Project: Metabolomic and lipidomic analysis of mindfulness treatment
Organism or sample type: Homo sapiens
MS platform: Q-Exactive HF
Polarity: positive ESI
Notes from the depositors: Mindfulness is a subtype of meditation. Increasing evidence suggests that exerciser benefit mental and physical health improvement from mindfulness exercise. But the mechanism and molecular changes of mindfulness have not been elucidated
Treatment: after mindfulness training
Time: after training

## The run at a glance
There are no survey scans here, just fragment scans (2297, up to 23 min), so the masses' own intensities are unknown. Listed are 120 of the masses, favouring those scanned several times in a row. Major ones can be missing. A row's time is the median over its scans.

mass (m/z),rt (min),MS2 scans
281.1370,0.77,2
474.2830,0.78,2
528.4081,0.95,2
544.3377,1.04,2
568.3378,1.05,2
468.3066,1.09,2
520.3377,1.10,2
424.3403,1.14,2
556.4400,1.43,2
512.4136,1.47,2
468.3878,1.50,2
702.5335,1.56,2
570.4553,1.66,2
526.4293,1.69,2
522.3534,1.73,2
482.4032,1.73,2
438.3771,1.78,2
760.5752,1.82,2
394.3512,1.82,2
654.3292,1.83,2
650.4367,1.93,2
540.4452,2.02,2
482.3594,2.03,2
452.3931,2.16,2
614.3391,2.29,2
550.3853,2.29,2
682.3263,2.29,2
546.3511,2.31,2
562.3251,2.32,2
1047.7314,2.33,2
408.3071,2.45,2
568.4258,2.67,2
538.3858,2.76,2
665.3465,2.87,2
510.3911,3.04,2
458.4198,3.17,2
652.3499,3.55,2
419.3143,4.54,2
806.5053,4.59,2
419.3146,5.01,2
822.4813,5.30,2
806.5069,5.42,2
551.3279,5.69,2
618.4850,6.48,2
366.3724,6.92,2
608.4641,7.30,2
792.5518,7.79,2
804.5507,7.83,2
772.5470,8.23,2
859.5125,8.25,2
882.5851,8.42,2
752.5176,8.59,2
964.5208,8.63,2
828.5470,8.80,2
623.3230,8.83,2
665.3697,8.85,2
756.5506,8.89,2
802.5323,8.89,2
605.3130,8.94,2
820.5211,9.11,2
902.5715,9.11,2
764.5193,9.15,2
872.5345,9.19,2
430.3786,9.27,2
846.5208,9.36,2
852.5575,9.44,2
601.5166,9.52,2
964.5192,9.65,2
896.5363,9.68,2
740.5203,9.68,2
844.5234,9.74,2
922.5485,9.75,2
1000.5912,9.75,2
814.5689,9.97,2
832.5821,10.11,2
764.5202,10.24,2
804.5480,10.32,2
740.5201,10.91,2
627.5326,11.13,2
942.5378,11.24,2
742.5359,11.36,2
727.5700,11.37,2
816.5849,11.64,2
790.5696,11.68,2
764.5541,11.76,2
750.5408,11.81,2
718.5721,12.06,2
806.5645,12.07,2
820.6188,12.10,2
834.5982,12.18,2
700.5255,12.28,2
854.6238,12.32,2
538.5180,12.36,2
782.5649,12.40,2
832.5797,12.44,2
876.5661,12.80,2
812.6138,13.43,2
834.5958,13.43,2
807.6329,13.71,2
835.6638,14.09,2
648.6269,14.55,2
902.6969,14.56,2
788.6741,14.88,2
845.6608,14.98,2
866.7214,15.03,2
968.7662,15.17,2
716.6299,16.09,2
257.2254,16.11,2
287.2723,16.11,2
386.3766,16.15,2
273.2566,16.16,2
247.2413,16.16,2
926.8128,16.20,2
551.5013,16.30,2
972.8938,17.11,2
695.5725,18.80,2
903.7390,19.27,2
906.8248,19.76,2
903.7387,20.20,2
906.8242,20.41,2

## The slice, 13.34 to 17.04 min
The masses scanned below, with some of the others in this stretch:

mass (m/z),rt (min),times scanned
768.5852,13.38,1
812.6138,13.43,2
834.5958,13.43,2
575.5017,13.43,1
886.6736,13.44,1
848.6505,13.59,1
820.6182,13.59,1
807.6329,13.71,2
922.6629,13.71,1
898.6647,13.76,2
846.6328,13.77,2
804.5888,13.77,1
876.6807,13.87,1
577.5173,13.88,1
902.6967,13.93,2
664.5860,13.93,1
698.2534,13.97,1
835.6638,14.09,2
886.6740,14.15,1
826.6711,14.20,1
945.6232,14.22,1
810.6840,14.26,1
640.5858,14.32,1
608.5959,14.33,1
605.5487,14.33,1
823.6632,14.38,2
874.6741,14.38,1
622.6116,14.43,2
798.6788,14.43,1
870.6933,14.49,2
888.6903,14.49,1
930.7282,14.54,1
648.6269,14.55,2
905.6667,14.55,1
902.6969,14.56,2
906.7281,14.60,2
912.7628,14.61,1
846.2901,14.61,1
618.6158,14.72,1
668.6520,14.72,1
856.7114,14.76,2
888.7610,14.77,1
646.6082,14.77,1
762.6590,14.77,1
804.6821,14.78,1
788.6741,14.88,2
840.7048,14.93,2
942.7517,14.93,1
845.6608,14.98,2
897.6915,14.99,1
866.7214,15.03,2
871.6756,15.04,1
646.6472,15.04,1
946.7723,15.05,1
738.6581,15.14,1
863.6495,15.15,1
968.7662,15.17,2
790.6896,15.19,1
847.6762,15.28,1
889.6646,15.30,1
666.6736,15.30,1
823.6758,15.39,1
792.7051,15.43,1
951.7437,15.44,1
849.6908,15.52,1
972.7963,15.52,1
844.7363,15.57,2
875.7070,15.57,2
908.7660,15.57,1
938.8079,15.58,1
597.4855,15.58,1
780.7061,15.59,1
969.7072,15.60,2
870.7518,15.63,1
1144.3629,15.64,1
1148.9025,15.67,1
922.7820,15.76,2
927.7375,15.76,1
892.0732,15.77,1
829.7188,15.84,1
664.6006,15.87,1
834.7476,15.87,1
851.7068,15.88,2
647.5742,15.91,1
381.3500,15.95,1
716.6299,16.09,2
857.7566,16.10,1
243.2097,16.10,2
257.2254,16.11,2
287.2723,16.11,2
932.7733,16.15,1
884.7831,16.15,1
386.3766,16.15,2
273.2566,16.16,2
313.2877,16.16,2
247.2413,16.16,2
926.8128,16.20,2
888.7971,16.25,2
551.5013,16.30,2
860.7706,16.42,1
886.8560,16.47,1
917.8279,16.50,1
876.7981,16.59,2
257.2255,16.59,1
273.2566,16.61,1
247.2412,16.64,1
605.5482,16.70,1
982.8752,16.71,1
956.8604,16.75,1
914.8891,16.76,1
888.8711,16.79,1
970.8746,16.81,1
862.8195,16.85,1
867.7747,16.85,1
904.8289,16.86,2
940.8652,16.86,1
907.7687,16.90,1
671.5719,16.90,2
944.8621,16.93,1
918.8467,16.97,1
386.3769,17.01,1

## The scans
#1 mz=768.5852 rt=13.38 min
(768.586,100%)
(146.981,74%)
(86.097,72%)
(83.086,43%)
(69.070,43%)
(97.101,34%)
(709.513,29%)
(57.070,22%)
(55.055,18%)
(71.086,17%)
Tentative composition C42H84NNaO7P+. Class: Glycerophospholipids.
Peaks: m/z 55.055 C4H7+ | m/z 57.070 C4H9+ | m/z 69.070 C5H9+ | m/z 71.086 C5H11+ | m/z 83.086 C6H11+ | m/z 86.097 C5H12N+ | m/z 97.101 C7H13+ | m/z 146.981 C2H5NaO4P+ | m/z 709.513 C39H75NaO7P+ loss of C3H9N | m/z 768.586 C42H84NNaO7P+ precursor

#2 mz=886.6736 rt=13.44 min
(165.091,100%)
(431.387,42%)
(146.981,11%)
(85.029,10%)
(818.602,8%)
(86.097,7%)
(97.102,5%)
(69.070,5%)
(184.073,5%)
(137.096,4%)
Small ions: 97.102 C7H13+, 86.097 C5H12N+, 85.029 C4H5O2+. No formula scored well. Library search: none.

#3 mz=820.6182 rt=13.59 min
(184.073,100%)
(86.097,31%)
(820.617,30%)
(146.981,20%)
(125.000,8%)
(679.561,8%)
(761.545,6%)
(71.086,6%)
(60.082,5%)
Probably PC O-40:6, C48H86NO7P, as [M+H]+.
Peaks: m/z 60.082 C3H10N+ | m/z 71.086 C5H11+ | m/z 86.097 C5H12N+ | m/z 125.000 C2H6O4P+ | m/z 184.073 C5H15NO4P+ | m/z 820.617 C48H87NO7P+ precursor

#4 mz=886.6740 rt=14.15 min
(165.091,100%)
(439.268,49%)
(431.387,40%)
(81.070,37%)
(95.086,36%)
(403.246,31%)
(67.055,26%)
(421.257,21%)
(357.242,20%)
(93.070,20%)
Small ions: 95.086 C7H11+, 93.070 C7H9+, 81.070 C6H9+, 67.055 C5H7+. No formula scored well. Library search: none.

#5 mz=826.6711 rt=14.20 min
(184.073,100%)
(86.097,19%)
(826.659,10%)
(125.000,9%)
Likely formula C48H92NO7P ([M+H]+, ion C48H93NO7P+). Class: Glycerophospholipids.
Peaks: m/z 86.097 C5H12N+ | m/z 125.000 C2H6O4P+ | m/z 184.073 C5H15NO4P+

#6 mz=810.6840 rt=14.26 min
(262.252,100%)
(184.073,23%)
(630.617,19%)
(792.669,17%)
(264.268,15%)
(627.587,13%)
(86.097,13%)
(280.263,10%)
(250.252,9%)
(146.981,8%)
Probably HexCer 42:2;O2, C48H91NO8, as [M+H]+.
Peaks: m/z 86.097 C5H12N+ | m/z 250.252 C17H32N+ | m/z 262.252 C18H32N+ | m/z 264.268 C18H34N+ | m/z 280.263 C18H34NO+ | m/z 630.617 C42H80NO2+ | m/z 792.669 C48H90NO7+ loss of H2O

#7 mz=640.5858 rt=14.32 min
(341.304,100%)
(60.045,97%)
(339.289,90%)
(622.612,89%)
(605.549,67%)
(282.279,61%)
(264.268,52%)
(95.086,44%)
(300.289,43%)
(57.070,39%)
Ion formula C39H78NO5+; adduct and structure open. Class: Glycerolipids. A better scan would help confirm this.
Peaks: m/z 57.070 C4H9+ | m/z 95.086 C7H11+ | m/z 282.279 C18H36NO+ | m/z 339.289 C21H39O3+ | m/z 341.304 C21H41O3+ | m/z 605.549 C39H73O4+ loss of H2O + NH3

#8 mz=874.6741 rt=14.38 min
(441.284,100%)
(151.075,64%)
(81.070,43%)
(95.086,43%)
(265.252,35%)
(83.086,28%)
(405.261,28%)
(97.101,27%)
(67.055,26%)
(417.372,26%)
Small ions: 97.101 C7H13+, 95.086 C7H11+, 83.086 C6H11+, 81.070 C6H9+, 67.055 C5H7+. No formula scored well. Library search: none.

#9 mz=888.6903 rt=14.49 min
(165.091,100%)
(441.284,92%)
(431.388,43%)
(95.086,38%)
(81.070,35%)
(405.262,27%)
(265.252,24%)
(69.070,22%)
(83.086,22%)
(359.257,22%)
Small ions: 95.086 C7H11+, 83.086 C6H11+, 81.070 C6H9+, 69.070 C5H9+. No formula scored well. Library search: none.

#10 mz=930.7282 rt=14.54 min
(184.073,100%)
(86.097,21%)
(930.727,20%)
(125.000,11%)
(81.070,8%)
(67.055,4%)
Probably PC O-48:7, C56H100NO7P, as [M+H]+.
Peaks: m/z 67.055 C5H7+ | m/z 81.070 C6H9+ | m/z 86.097 C5H12N+ | m/z 125.000 C2H6O4P+ | m/z 184.073 C5H15NO4P+ | m/z 930.727 C56H101NO7P+ precursor

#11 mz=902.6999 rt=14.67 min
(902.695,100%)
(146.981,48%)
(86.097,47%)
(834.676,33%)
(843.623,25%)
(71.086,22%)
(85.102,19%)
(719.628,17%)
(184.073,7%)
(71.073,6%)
Small ions: 86.097 C5H12N+, 85.102 C6H13+, 71.086 C5H11+. No formula scored well. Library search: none.

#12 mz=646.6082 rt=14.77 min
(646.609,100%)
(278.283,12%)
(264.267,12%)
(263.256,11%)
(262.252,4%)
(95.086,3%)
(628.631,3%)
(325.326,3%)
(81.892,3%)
Probably Cer 40:0;O2, C40H81NO3, as [M+Na]+. This ion alone may not settle the call.
Peaks: m/z 95.086 C7H11+ | m/z 264.267 C16H35NNa+ | m/z 646.609 C40H81NNaO3+ precursor

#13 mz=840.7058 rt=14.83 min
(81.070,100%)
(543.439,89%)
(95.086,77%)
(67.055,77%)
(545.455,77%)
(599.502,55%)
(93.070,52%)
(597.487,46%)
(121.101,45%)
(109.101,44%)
Lipid: TG 50:6 (C53H90O6, [M+NH4]+).
Peaks: m/z 67.055 C5H7+ | m/z 81.070 C6H9+ | m/z 93.070 C7H9+ | m/z 95.086 C7H11+ | m/z 109.101 C8H13+ | m/z 121.101 C9H13+ | m/z 543.439 C35H59O4+ | m/z 545.455 C35H61O4+ | m/z 597.487 C39H65O4+ | m/z 599.502 C39H67O4+

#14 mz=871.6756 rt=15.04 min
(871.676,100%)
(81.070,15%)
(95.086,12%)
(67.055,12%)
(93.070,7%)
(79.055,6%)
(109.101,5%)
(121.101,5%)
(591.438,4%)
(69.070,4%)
Tentative composition C55H92NaO6+.
Peaks: m/z 67.055 C5H7+ | m/z 69.070 C5H9+ | m/z 79.055 C6H7+ | m/z 81.070 C6H9+ | m/z 93.070 C7H9+ | m/z 95.086 C7H11+ | m/z 109.101 C8H13+ | m/z 121.101 C9H13+ | m/z 591.438 C37H60NaO4+ | m/z 871.676 C55H92NaO6+ precursor

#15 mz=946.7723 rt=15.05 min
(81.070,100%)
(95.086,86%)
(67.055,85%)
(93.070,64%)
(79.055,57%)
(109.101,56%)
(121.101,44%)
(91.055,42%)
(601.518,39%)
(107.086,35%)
Tentative composition C61H102NO6+. The selected precursor is its M+2 isotope peak.

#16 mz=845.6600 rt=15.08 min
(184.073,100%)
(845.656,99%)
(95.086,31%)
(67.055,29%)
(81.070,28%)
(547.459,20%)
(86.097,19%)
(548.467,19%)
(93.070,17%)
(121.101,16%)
This mass peaks at the same time as that of scan 13, and together they fit one molecule, C53H90O6, as [M+NH4]+ there and [M+Na]+ here. Without that clue: Small ions: 121.101 C9H13+, 95.086 C7H11+, 93.070 C7H9+, 86.097 C5H12N+, 81.070 C6H9+, 67.055 C5H7+. No formula scored well. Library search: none.

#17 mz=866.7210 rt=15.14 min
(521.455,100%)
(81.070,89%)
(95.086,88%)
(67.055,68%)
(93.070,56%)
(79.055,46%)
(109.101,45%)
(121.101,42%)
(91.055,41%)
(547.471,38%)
Level 3: TG 52:7 | C55H92O6 | [M+NH4]+. Sum composition; the individual chains are not resolved.
Peaks: m/z 67.055 C5H7+ | m/z 79.055 C6H7+ | m/z 81.070 C6H9+ | m/z 91.055 C7H7+ | m/z 93.070 C7H9+ | m/z 95.086 C7H11+ | m/z 109.101 C8H13+ | m/z 121.101 C9H13+ | m/z 521.455 C33H61O4+ | m/z 547.471 C35H63O4+

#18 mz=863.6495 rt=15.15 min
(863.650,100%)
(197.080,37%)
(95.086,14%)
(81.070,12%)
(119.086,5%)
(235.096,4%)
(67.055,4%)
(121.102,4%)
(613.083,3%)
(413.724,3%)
Tentative composition C53H92KO6+.
Peaks: m/z 67.055 C5H7+ | m/z 81.070 C6H9+ | m/z 95.086 C7H11+ | m/z 119.086 C9H11+ | m/z 121.102 C9H13+ | m/z 197.080 C10H13O4+ | m/z 235.096 C13H15O4+ | m/z 863.650 C53H92KO6+ precursor

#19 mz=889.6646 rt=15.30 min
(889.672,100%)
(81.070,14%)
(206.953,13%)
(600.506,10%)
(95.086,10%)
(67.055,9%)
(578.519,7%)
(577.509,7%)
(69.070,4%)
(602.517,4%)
Tentative composition C55H94KO6+. This ion alone may not settle the call.
Peaks: m/z 67.055 C5H7+ | m/z 69.070 C5H9+ | m/z 81.070 C6H9+ | m/z 95.086 C7H11+ | m/z 578.519 C39H71K+• | m/z 600.506 C41H69K+• | m/z 602.517 C41H71K+• | m/z 889.672 C55H94KO6+ precursor

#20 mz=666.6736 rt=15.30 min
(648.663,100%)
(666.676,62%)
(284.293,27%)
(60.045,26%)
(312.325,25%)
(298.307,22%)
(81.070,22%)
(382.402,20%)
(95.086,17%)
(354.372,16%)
Small ions: 95.086 C7H11+, 81.070 C6H9+, 60.045 C2H6NO+. No formula scored well. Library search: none.

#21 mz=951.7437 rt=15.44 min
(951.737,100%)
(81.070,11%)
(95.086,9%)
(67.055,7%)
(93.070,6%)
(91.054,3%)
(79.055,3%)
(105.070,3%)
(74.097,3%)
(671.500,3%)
Small ions: 105.070 C8H9+, 95.086 C7H11+, 93.070 C7H9+, 91.054 C7H7+, 81.070 C6H9+, 79.055 C6H7+, 74.097 C4H12N+, 67.055 C5H7+. No formula scored well. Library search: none.

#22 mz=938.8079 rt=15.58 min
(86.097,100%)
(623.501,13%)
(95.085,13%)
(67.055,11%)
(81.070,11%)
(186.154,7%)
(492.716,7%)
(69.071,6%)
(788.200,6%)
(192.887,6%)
Small ions: 95.085 C7H11+, 86.097 C5H12N+, 81.070 C6H9+, 67.055 C5H7+. No formula scored well. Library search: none.

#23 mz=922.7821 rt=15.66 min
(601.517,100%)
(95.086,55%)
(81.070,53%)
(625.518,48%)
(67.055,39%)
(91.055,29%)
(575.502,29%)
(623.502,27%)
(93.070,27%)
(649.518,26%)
Lipid: TG 56:7 (C59H100O6, [M+NH4]+). Sum composition; the individual chains are not resolved.
Peaks: m/z 67.055 C5H7+ | m/z 81.070 C6H9+ | m/z 91.055 C7H7+ | m/z 93.070 C7H9+ | m/z 95.086 C7H11+ | m/z 575.502 C37H67O4+ | m/z 601.517 C39H69O4+ | m/z 623.502 C41H67O4+ | m/z 625.518 C41H69O4+ | m/z 649.518 C43H69O4+

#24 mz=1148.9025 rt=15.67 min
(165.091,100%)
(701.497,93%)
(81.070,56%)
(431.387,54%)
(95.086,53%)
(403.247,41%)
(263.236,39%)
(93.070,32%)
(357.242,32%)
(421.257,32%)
Small ions: 95.086 C7H11+, 93.070 C7H9+, 81.070 C6H9+. No formula scored well. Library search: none.

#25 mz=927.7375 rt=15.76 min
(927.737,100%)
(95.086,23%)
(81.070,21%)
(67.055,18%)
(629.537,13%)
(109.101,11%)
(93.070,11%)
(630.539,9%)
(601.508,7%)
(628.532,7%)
Comes out with scan 23, and together they fit one molecule, C59H100O6, as [M+NH4]+ there and [M+Na]+ here. So this ion is probably C59H100NaO6+.
Peaks: m/z 67.055 C5H7+ | m/z 81.070 C6H9+ | m/z 93.070 C7H9+ | m/z 95.086 C7H11+ | m/z 109.101 C8H13+ | m/z 630.539 C44H70O2+• | m/z 927.737 C59H100NaO6+ precursor

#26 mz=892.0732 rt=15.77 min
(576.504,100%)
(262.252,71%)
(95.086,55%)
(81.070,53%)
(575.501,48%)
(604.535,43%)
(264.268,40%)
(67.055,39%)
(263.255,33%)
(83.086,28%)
Small ions: 95.086 C7H11+, 83.086 C6H11+, 81.070 C6H9+, 67.055 C5H7+. No formula scored well. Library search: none.

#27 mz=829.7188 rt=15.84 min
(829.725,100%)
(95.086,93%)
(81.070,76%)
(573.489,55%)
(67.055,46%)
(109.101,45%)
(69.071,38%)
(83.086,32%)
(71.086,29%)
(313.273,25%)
Small ions: 109.101 C8H13+, 95.086 C7H11+, 83.086 C6H11+, 81.070 C6H9+, 71.086 C5H11+, 69.071 C5H9+, 67.055 C5H7+. No formula scored well. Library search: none.

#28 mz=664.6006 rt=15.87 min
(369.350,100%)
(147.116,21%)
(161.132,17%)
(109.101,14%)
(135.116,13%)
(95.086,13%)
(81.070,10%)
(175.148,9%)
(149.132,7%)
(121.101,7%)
Lipid: CE 18:3 (C45H74O2, [M+NH4]+). Double-bond position and branching are not determined.
Peaks: m/z 81.070 C6H9+ | m/z 95.086 C7H11+ | m/z 109.101 C8H13+ | m/z 121.101 C9H13+ | m/z 135.116 C10H15+ | m/z 147.116 C11H15+ | m/z 149.132 C11H17+ | m/z 161.132 C12H17+ | m/z 175.148 C13H19+ | m/z 369.350 C27H45+

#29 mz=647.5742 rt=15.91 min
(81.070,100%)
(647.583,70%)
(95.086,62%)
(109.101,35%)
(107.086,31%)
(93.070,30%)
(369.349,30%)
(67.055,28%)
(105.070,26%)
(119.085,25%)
Elutes with scan 28, and the two masses fit one molecule, C45H74O2, as [M+NH4]+ there and [M+H]+ here. Going by this scan only: Ranked ion formulas (unconfirmed): C45H75O2+, score 0.79. If C45H75O2+: assigned ions: 119.085 C9H11+, 109.101 C8H13+, 107.086 C8H11+, 105.070 C8H9+, 95.086 C7H11+, 93.070 C7H9+, 81.070 C6H9+, 67.055 C5H7+. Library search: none.

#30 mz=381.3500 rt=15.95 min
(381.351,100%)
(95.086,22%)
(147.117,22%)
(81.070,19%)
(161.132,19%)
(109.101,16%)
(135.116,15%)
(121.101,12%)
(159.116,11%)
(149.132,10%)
Likely formula C28H46O ([M+H-H2O]+, ion C28H45+). Class: Steroids and steroid derivatives.
Candidates for C28H46O [M+H-H2O]+, with the chance of each: 24-Methylenecholesterol, C=C(CCC(C)C1CCC2C3CC=C4CC(O)CCC4(C)C3CCC12C)C(C)C: 12% | none of these: 88%
Peaks: m/z 81.070 C6H9+ | m/z 95.086 C7H11+ | m/z 109.101 C8H13+ | m/z 121.101 C9H13+ | m/z 135.116 C10H15+ | m/z 147.117 C11H15+ | m/z 149.132 C11H17+ | m/z 159.116 C12H15+ | m/z 161.132 C12H17+ | m/z 381.351 C28H45+ precursor

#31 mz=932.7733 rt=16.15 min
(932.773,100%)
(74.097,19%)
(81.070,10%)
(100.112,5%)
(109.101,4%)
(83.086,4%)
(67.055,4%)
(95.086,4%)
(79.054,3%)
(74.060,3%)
Tentative composition C59H104NaO6+. The selected precursor is its M+1 isotope peak.

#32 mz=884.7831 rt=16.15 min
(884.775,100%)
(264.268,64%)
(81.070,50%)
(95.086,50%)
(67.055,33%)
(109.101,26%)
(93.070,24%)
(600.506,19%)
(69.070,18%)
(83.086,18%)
Small ions: 109.101 C8H13+, 95.086 C7H11+, 93.070 C7H9+, 83.086 C6H11+, 81.070 C6H9+, 69.070 C5H9+, 67.055 C5H7+. No formula scored well. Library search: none.

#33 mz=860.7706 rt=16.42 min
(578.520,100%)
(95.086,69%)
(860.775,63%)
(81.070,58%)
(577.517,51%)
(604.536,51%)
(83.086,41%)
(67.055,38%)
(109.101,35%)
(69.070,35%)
Small ions: 109.101 C8H13+, 95.086 C7H11+, 83.086 C6H11+, 81.070 C6H9+, 69.070 C5H9+, 67.055 C5H7+. No formula scored well. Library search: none.

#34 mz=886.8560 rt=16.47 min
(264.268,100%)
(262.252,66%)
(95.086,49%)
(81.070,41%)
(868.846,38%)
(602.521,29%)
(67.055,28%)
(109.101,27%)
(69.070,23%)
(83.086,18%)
Likely formula C58H111NO4 ([M+H]+, ion C58H112NO4+).
Candidates for C58H111NO4 [M+H]+, with the chance of each: CCCCCCCCC=CCCCCCCCCCCCCCC(=O)NC(COC(=O)CCCCCCCCCCCCCCC)C(O)C=CCCCCCCCCCCCCC: 28% | CCCCCCCCC=CCCCCCCCCCCCCCC(=O)OCC(NC(=O)CCCCCCCCCCCCCCC)C(O)C=CCCCCCCCCCCCCC: 7% | none of these: 65%
Peaks: m/z 67.055 C5H7+ | m/z 69.070 C5H9+ | m/z 81.070 C6H9+ | m/z 83.086 C6H11+ | m/z 95.086 C7H11+ | m/z 109.101 C8H13+ | m/z 262.252 C18H32N+ | m/z 868.846 C58H110NO3+ loss of H2O

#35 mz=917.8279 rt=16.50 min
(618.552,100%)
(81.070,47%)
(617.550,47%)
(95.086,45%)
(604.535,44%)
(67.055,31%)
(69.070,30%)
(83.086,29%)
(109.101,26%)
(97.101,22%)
Tentative composition C57H109N2O6+. This ion alone may not settle the call.
Peaks: m/z 67.055 C5H7+ | m/z 69.070 C5H9+ | m/z 81.070 C6H9+ | m/z 83.086 C6H11+ | m/z 95.086 C7H11+ | m/z 97.101 C7H13+ | m/z 109.101 C8H13+ | m/z 617.550 C40H73O4+

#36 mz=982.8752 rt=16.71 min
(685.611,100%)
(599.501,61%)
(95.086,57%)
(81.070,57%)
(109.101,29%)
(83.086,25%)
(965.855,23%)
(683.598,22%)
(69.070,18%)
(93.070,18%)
Lipid: TG 60:5 (C63H112O6, [M+NH4]+).
Peaks: m/z 69.070 C5H9+ | m/z 81.070 C6H9+ | m/z 83.086 C6H11+ | m/z 93.070 C7H9+ | m/z 95.086 C7H11+ | m/z 109.101 C8H13+ | m/z 683.598 C45H79O4+ | m/z 685.611 C45H81O4+ | m/z 965.855 C63H113O6+ loss of NH3

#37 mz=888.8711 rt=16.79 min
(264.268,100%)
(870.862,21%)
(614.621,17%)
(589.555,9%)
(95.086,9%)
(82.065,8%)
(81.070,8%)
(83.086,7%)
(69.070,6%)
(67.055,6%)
Likely formula C58H113NO4 ([M+H]+, ion C58H114NO4+). Class: Fatty Acyls.
Candidates for C58H113NO4 [M+H]+, with the chance of each: CCCCCCCCCCCCCC=CC(O)C(COC(=O)CCCCCCCCCCCCCCC)NC(=O)CCCCCCCCCCCCCCCCCCCCCCC (in silico): 20% | none of these: 80%
Peaks: m/z 67.055 C5H7+ | m/z 69.070 C5H9+ | m/z 81.070 C6H9+ | m/z 82.065 C5H8N+ | m/z 83.086 C6H11+ | m/z 95.086 C7H11+ | m/z 264.268 C18H34N+ | m/z 589.555 C39H73O3+ | m/z 870.862 C58H112NO3+ loss of H2O

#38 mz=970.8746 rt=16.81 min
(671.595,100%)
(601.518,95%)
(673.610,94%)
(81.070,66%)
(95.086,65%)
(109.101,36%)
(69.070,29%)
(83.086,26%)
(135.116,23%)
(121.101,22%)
[M+NH4]+ of TG 59:4, C62H112O6 (rule-based lipid annotation).
Peaks: m/z 69.070 C5H9+ | m/z 81.070 C6H9+ | m/z 83.086 C6H11+ | m/z 95.086 C7H11+ | m/z 109.101 C8H13+ | m/z 121.101 C9H13+ | m/z 135.116 C10H15+ | m/z 601.518 C39H69O4+

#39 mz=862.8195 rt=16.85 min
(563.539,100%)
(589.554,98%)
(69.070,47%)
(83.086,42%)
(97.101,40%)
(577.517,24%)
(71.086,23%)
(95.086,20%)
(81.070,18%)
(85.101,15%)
Likely formula C55H104O5 ([M+NH4]+, ion C55H108NO5+). Class: Glycerolipids.
Peaks: m/z 69.070 C5H9+ | m/z 71.086 C5H11+ | m/z 81.070 C6H9+ | m/z 83.086 C6H11+ | m/z 85.101 C6H13+ | m/z 95.086 C7H11+ | m/z 97.101 C7H13+ | m/z 563.539 C37H71O3+ | m/z 577.517 C37H69O4+ | m/z 589.554 C39H73O3+

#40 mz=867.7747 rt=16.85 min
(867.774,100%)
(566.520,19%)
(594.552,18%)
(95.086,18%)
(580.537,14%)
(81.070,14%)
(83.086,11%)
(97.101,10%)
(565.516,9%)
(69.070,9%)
Comes out with scan 39, and the two masses fit one molecule, C55H104O5, as [M+NH4]+ there and [M+Na]+ here. The ion is then C55H104NaO5+.
Peaks: m/z 69.070 C5H9+ | m/z 81.070 C6H9+ | m/z 83.086 C6H11+ | m/z 95.086 C7H11+ | m/z 97.101 C7H13+ | m/z 565.516 C34H70NaO4+ | m/z 867.774 C55H104NaO5+ precursor

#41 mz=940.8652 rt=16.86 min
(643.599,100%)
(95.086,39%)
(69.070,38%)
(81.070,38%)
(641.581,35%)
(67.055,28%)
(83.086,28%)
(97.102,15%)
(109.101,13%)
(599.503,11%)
Tentative composition C61H114NO5+. Class: Glycerolipids.
Peaks: m/z 67.055 C5H7+ | m/z 69.070 C5H9+ | m/z 81.070 C6H9+ | m/z 83.086 C6H11+ | m/z 95.086 C7H11+ | m/z 97.102 C7H13+ | m/z 109.101 C8H13+ | m/z 599.503 C39H67O4+

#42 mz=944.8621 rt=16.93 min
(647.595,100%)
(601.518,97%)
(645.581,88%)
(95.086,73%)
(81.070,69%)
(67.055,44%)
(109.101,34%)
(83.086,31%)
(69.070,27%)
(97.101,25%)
Lipid: TG 57:3 (C60H110O6, [M+NH4]+).
Peaks: m/z 67.055 C5H7+ | m/z 69.070 C5H9+ | m/z 81.070 C6H9+ | m/z 83.086 C6H11+ | m/z 95.086 C7H11+ | m/z 97.101 C7H13+ | m/z 109.101 C8H13+ | m/z 601.518 C39H69O4+ | m/z 645.581 C42H77O4+

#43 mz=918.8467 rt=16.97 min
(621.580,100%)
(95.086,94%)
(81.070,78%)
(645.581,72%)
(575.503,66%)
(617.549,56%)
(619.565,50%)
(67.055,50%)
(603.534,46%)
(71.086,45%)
[M+NH4]+ of TG 55:2, C58H108O6 (rule-based lipid annotation). Sum composition; the individual chains are not resolved.
Peaks: m/z 67.055 C5H7+ | m/z 71.086 C5H11+ | m/z 81.070 C6H9+ | m/z 95.086 C7H11+ | m/z 575.503 C37H67O4+ | m/z 603.534 C39H71O4+ | m/z 617.549 C40H73O4+ | m/z 619.565 C40H75O4+ | m/z 621.580 C40H77O4+ | m/z 645.581 C42H77O4+

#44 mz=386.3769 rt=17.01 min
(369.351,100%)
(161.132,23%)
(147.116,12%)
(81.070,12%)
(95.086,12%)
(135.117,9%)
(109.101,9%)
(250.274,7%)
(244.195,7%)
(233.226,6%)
Ion formula C27H48N+; adduct and structure open. Class: Steroids and steroid derivatives.
Peaks: m/z 81.070 C6H9+ | m/z 95.086 C7H11+ | m/z 109.101 C8H13+ | m/z 135.117 C10H15+ | m/z 161.132 C12H17+ | m/z 233.226 C17H29+ | m/z 369.351 C27H45+ loss of NH3

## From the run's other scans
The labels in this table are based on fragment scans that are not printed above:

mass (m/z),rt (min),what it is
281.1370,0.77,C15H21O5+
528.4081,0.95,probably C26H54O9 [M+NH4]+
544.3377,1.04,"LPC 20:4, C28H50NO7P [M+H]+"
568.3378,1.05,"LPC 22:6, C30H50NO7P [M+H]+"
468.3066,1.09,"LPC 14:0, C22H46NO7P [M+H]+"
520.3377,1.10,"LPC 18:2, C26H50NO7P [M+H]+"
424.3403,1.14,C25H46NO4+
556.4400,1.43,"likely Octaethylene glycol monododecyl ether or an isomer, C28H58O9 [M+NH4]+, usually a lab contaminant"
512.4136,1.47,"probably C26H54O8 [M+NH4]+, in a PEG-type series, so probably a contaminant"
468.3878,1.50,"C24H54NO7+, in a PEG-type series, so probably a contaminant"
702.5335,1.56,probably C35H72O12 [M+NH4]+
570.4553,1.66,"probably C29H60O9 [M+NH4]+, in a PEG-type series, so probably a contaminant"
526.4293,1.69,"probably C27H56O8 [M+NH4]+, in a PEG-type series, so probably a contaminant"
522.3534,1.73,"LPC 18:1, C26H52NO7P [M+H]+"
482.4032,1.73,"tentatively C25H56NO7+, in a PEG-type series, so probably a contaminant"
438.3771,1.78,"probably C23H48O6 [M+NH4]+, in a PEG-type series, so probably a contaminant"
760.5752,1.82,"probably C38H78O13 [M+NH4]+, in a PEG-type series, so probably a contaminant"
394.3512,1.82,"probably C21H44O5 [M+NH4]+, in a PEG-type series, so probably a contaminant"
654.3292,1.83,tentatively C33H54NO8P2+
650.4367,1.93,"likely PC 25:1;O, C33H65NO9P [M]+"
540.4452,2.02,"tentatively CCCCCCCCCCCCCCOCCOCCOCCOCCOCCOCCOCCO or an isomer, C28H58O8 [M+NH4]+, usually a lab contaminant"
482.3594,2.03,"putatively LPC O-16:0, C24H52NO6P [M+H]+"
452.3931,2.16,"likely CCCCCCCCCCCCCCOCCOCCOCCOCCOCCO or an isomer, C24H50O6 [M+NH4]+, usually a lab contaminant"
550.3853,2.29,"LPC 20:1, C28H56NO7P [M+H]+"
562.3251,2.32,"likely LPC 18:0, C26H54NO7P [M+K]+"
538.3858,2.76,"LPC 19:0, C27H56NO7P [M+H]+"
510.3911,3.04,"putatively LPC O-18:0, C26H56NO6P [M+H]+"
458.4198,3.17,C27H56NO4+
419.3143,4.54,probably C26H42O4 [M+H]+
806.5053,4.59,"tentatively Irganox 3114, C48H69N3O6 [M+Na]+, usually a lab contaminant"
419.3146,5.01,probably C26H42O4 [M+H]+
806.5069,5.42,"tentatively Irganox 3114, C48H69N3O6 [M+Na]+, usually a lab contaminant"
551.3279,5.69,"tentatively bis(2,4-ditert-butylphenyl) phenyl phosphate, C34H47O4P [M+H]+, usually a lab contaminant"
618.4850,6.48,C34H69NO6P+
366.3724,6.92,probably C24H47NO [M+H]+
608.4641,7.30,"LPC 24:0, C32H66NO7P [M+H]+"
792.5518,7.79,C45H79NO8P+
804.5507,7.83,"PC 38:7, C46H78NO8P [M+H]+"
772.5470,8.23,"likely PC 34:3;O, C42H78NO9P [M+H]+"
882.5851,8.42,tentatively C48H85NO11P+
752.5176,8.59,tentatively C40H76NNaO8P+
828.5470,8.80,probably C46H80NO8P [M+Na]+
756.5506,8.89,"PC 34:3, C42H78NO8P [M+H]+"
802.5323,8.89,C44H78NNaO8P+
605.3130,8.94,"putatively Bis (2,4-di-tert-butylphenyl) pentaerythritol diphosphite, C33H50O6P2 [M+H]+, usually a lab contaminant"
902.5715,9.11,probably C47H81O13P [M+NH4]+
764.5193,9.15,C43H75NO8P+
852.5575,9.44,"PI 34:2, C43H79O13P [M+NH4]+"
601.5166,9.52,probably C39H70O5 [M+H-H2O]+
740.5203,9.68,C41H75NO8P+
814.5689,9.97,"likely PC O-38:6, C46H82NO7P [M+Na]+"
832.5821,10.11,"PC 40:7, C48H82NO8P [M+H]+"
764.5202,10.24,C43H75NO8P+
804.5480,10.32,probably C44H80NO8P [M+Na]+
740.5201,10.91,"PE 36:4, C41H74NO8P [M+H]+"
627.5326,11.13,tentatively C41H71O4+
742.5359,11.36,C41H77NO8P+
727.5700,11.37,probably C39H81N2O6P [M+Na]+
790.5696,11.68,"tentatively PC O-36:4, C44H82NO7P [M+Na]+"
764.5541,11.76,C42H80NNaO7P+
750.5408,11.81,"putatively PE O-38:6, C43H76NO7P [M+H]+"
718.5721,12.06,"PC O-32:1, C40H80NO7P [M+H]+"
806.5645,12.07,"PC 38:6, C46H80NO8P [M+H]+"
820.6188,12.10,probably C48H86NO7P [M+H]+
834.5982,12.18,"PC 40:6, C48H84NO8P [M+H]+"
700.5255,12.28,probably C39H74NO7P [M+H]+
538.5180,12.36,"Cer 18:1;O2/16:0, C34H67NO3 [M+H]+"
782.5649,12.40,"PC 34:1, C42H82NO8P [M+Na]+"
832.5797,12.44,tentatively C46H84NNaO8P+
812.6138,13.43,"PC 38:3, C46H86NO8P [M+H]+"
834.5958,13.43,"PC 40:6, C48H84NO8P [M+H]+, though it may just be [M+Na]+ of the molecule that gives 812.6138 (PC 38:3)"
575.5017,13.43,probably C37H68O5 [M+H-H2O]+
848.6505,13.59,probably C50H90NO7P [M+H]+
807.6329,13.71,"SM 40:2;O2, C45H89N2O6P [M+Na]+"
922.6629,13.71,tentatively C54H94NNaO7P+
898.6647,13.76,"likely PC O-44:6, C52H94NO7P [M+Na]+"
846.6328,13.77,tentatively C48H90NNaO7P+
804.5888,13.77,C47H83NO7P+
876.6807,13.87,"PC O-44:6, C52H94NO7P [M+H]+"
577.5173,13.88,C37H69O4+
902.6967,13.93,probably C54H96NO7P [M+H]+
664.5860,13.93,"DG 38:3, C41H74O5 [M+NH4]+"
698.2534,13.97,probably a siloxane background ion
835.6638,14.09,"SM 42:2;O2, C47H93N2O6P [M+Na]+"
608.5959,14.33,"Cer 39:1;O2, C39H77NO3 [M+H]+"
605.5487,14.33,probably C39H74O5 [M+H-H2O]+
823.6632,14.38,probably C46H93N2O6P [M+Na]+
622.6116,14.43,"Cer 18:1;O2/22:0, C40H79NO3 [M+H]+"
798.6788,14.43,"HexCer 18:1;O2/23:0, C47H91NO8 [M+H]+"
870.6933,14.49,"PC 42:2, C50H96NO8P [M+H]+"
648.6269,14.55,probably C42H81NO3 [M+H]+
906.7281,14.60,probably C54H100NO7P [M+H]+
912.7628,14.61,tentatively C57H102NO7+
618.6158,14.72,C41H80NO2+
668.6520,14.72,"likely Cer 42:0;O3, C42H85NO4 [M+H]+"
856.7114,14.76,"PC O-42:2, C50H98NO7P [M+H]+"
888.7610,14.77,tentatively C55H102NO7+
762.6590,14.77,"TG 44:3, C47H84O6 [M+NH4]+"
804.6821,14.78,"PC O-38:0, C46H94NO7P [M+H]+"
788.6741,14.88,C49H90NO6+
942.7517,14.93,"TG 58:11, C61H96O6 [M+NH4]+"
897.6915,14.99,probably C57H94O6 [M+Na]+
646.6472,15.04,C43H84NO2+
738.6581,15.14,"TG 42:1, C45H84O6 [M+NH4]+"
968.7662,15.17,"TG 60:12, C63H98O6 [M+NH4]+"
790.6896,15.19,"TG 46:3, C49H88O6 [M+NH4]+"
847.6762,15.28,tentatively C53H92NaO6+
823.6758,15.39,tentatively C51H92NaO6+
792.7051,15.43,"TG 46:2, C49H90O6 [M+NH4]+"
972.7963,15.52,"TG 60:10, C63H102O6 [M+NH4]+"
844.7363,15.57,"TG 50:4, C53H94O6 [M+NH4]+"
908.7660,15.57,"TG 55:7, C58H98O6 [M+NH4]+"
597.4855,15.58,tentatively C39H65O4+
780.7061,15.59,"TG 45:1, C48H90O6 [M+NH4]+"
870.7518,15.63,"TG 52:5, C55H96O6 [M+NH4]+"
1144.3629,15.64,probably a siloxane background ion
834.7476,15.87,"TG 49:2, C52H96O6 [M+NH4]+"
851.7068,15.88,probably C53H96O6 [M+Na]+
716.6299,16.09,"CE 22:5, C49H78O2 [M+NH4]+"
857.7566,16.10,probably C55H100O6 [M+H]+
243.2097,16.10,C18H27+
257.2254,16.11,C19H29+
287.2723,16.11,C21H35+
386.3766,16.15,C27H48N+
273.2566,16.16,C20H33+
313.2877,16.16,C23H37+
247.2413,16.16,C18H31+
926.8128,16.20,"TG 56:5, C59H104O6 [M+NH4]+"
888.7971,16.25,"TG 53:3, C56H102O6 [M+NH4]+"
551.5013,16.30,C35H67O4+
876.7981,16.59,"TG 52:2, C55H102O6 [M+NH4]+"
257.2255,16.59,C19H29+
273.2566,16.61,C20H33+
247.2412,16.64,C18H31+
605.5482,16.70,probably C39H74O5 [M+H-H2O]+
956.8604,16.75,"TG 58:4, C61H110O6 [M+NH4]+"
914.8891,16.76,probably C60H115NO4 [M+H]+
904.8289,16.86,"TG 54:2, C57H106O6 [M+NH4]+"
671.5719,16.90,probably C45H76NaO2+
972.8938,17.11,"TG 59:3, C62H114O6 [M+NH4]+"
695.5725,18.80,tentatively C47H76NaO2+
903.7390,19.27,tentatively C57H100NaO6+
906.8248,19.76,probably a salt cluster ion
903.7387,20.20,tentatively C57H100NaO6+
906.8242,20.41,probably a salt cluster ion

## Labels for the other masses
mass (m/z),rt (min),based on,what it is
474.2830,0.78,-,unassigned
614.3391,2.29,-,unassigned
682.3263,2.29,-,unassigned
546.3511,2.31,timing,probably [M+Na]+ of the molecule that gives 562.3251 (likely LPC 18:0)
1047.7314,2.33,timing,probably [2M+H]+ of the molecule that gives 562.3251 (likely LPC 18:0)
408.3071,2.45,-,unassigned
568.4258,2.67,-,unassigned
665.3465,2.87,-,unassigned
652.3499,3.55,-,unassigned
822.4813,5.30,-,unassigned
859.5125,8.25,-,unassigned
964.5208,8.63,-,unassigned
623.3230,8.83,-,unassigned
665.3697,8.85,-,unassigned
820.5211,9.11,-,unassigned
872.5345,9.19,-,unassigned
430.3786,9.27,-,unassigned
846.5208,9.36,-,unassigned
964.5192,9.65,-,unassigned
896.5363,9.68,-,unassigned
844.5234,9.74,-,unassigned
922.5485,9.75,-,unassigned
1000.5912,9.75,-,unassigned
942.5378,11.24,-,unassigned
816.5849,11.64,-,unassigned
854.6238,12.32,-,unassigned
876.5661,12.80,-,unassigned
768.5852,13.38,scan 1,tentatively C42H84NNaO7P+
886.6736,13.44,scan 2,unassigned
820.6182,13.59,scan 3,"likely PC O-40:6, C48H86NO7P [M+H]+"
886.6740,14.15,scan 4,unassigned
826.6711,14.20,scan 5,probably C48H92NO7P [M+H]+
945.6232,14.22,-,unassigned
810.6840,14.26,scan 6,"likely HexCer 42:2;O2, C48H91NO8 [M+H]+"
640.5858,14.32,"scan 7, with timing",probably [M+NH4]+ of the molecule that gives 605.5487 (C39H74O5)
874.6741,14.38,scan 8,unassigned
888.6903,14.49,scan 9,unassigned
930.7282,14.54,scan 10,"likely PC O-48:7, C56H100NO7P [M+H]+"
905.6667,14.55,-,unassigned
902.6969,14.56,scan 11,unassigned
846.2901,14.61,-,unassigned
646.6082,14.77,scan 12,"likely Cer 40:0;O2, C40H81NO3 [M+Na]+"
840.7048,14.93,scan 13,"TG 50:6, C53H90O6 [M+NH4]+"
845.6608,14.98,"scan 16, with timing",probably [M+Na]+ of the molecule that gives 840.7048 (TG 50:6)
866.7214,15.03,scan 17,"TG 52:7, C55H92O6 [M+NH4]+"
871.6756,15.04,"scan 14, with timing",probably [M+Na]+ of the molecule that gives 866.7214 (TG 52:7)
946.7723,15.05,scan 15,perhaps an isotope peak of C61H102NO6+
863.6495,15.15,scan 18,tentatively C53H92KO6+
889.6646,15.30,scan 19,tentatively C55H94KO6+
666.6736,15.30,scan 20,unassigned
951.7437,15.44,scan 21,unassigned
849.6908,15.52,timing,probably [M+Na]+ of the molecule that gives 844.7363 (TG 50:4)
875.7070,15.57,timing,probably [M+Na]+ of the molecule that gives 870.7518 (TG 52:5)
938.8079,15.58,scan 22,unassigned
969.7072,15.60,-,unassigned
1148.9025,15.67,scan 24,unassigned
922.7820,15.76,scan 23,"TG 56:7, C59H100O6 [M+NH4]+"
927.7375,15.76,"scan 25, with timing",probably [M+Na]+ of the molecule that gives 922.7820 (TG 56:7)
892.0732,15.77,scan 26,unassigned
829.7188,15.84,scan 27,unassigned
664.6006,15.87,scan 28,"CE 18:3, C45H74O2 [M+NH4]+"
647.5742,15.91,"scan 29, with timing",probably [M+H]+ of the molecule that gives 664.6006 (CE 18:3)
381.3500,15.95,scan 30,probably C28H46O [M+H-H2O]+
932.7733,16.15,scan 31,perhaps an isotope peak of C59H104NaO6+
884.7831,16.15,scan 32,unassigned
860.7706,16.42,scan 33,unassigned
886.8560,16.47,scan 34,probably C58H111NO4 [M+H]+
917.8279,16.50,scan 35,tentatively C57H109N2O6+
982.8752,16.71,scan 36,"TG 60:5, C63H112O6 [M+NH4]+"
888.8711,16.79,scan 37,probably C58H113NO4 [M+H]+
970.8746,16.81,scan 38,"TG 59:4, C62H112O6 [M+NH4]+"
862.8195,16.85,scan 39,probably C55H104O5 [M+NH4]+
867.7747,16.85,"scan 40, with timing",probably [M+Na]+ of the molecule that gives 862.8195 (C55H104O5)
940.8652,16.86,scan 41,tentatively C61H114NO5+
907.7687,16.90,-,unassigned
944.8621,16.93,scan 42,"TG 57:3, C60H110O6 [M+NH4]+"
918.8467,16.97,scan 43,"TG 55:2, C58H108O6 [M+NH4]+"
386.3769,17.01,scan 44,C27H48N+

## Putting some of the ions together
- At 2.32 min, 3 masses probably come from one molecule, likely LPC 18:0 (C26H54NO7P): 562.3251 [M+K]+, 546.3511 [M+Na]+ and 1047.7314 [2M+H]+.
- At 14.33 min, 2 masses probably come from one molecule, C39H74O5: 605.5487 [M+H-H2O]+ and 640.5858 [M+NH4]+.
- At 14.93 min, 2 masses probably come from one molecule, TG 50:6 (C53H90O6): 840.7048 [M+NH4]+ and 845.6608 [M+Na]+.
- At 15.03 min, 2 masses probably come from one molecule, TG 52:7 (C55H92O6): 866.7214 [M+NH4]+ and 871.6756 [M+Na]+.
- At 15.57 min, 2 masses probably come from one molecule, TG 50:4 (C53H94O6): 844.7363 [M+NH4]+ and 849.6908 [M+Na]+.
- At 15.63 min, 2 masses probably come from one molecule, TG 52:5 (C55H96O6): 870.7518 [M+NH4]+ and 875.7070 [M+Na]+.
- At 15.76 min, 2 masses probably come from one molecule, TG 56:7 (C59H100O6): 922.7820 [M+NH4]+ and 927.7375 [M+Na]+.
- At 15.87 min, 2 masses probably come from one molecule, CE 18:3 (C45H74O2): 664.6006 [M+NH4]+ and 647.5742 [M+H]+.
- At 16.85 min, 2 masses probably come from one molecule, C55H104O5: 862.8195 [M+NH4]+ and 867.7747 [M+Na]+.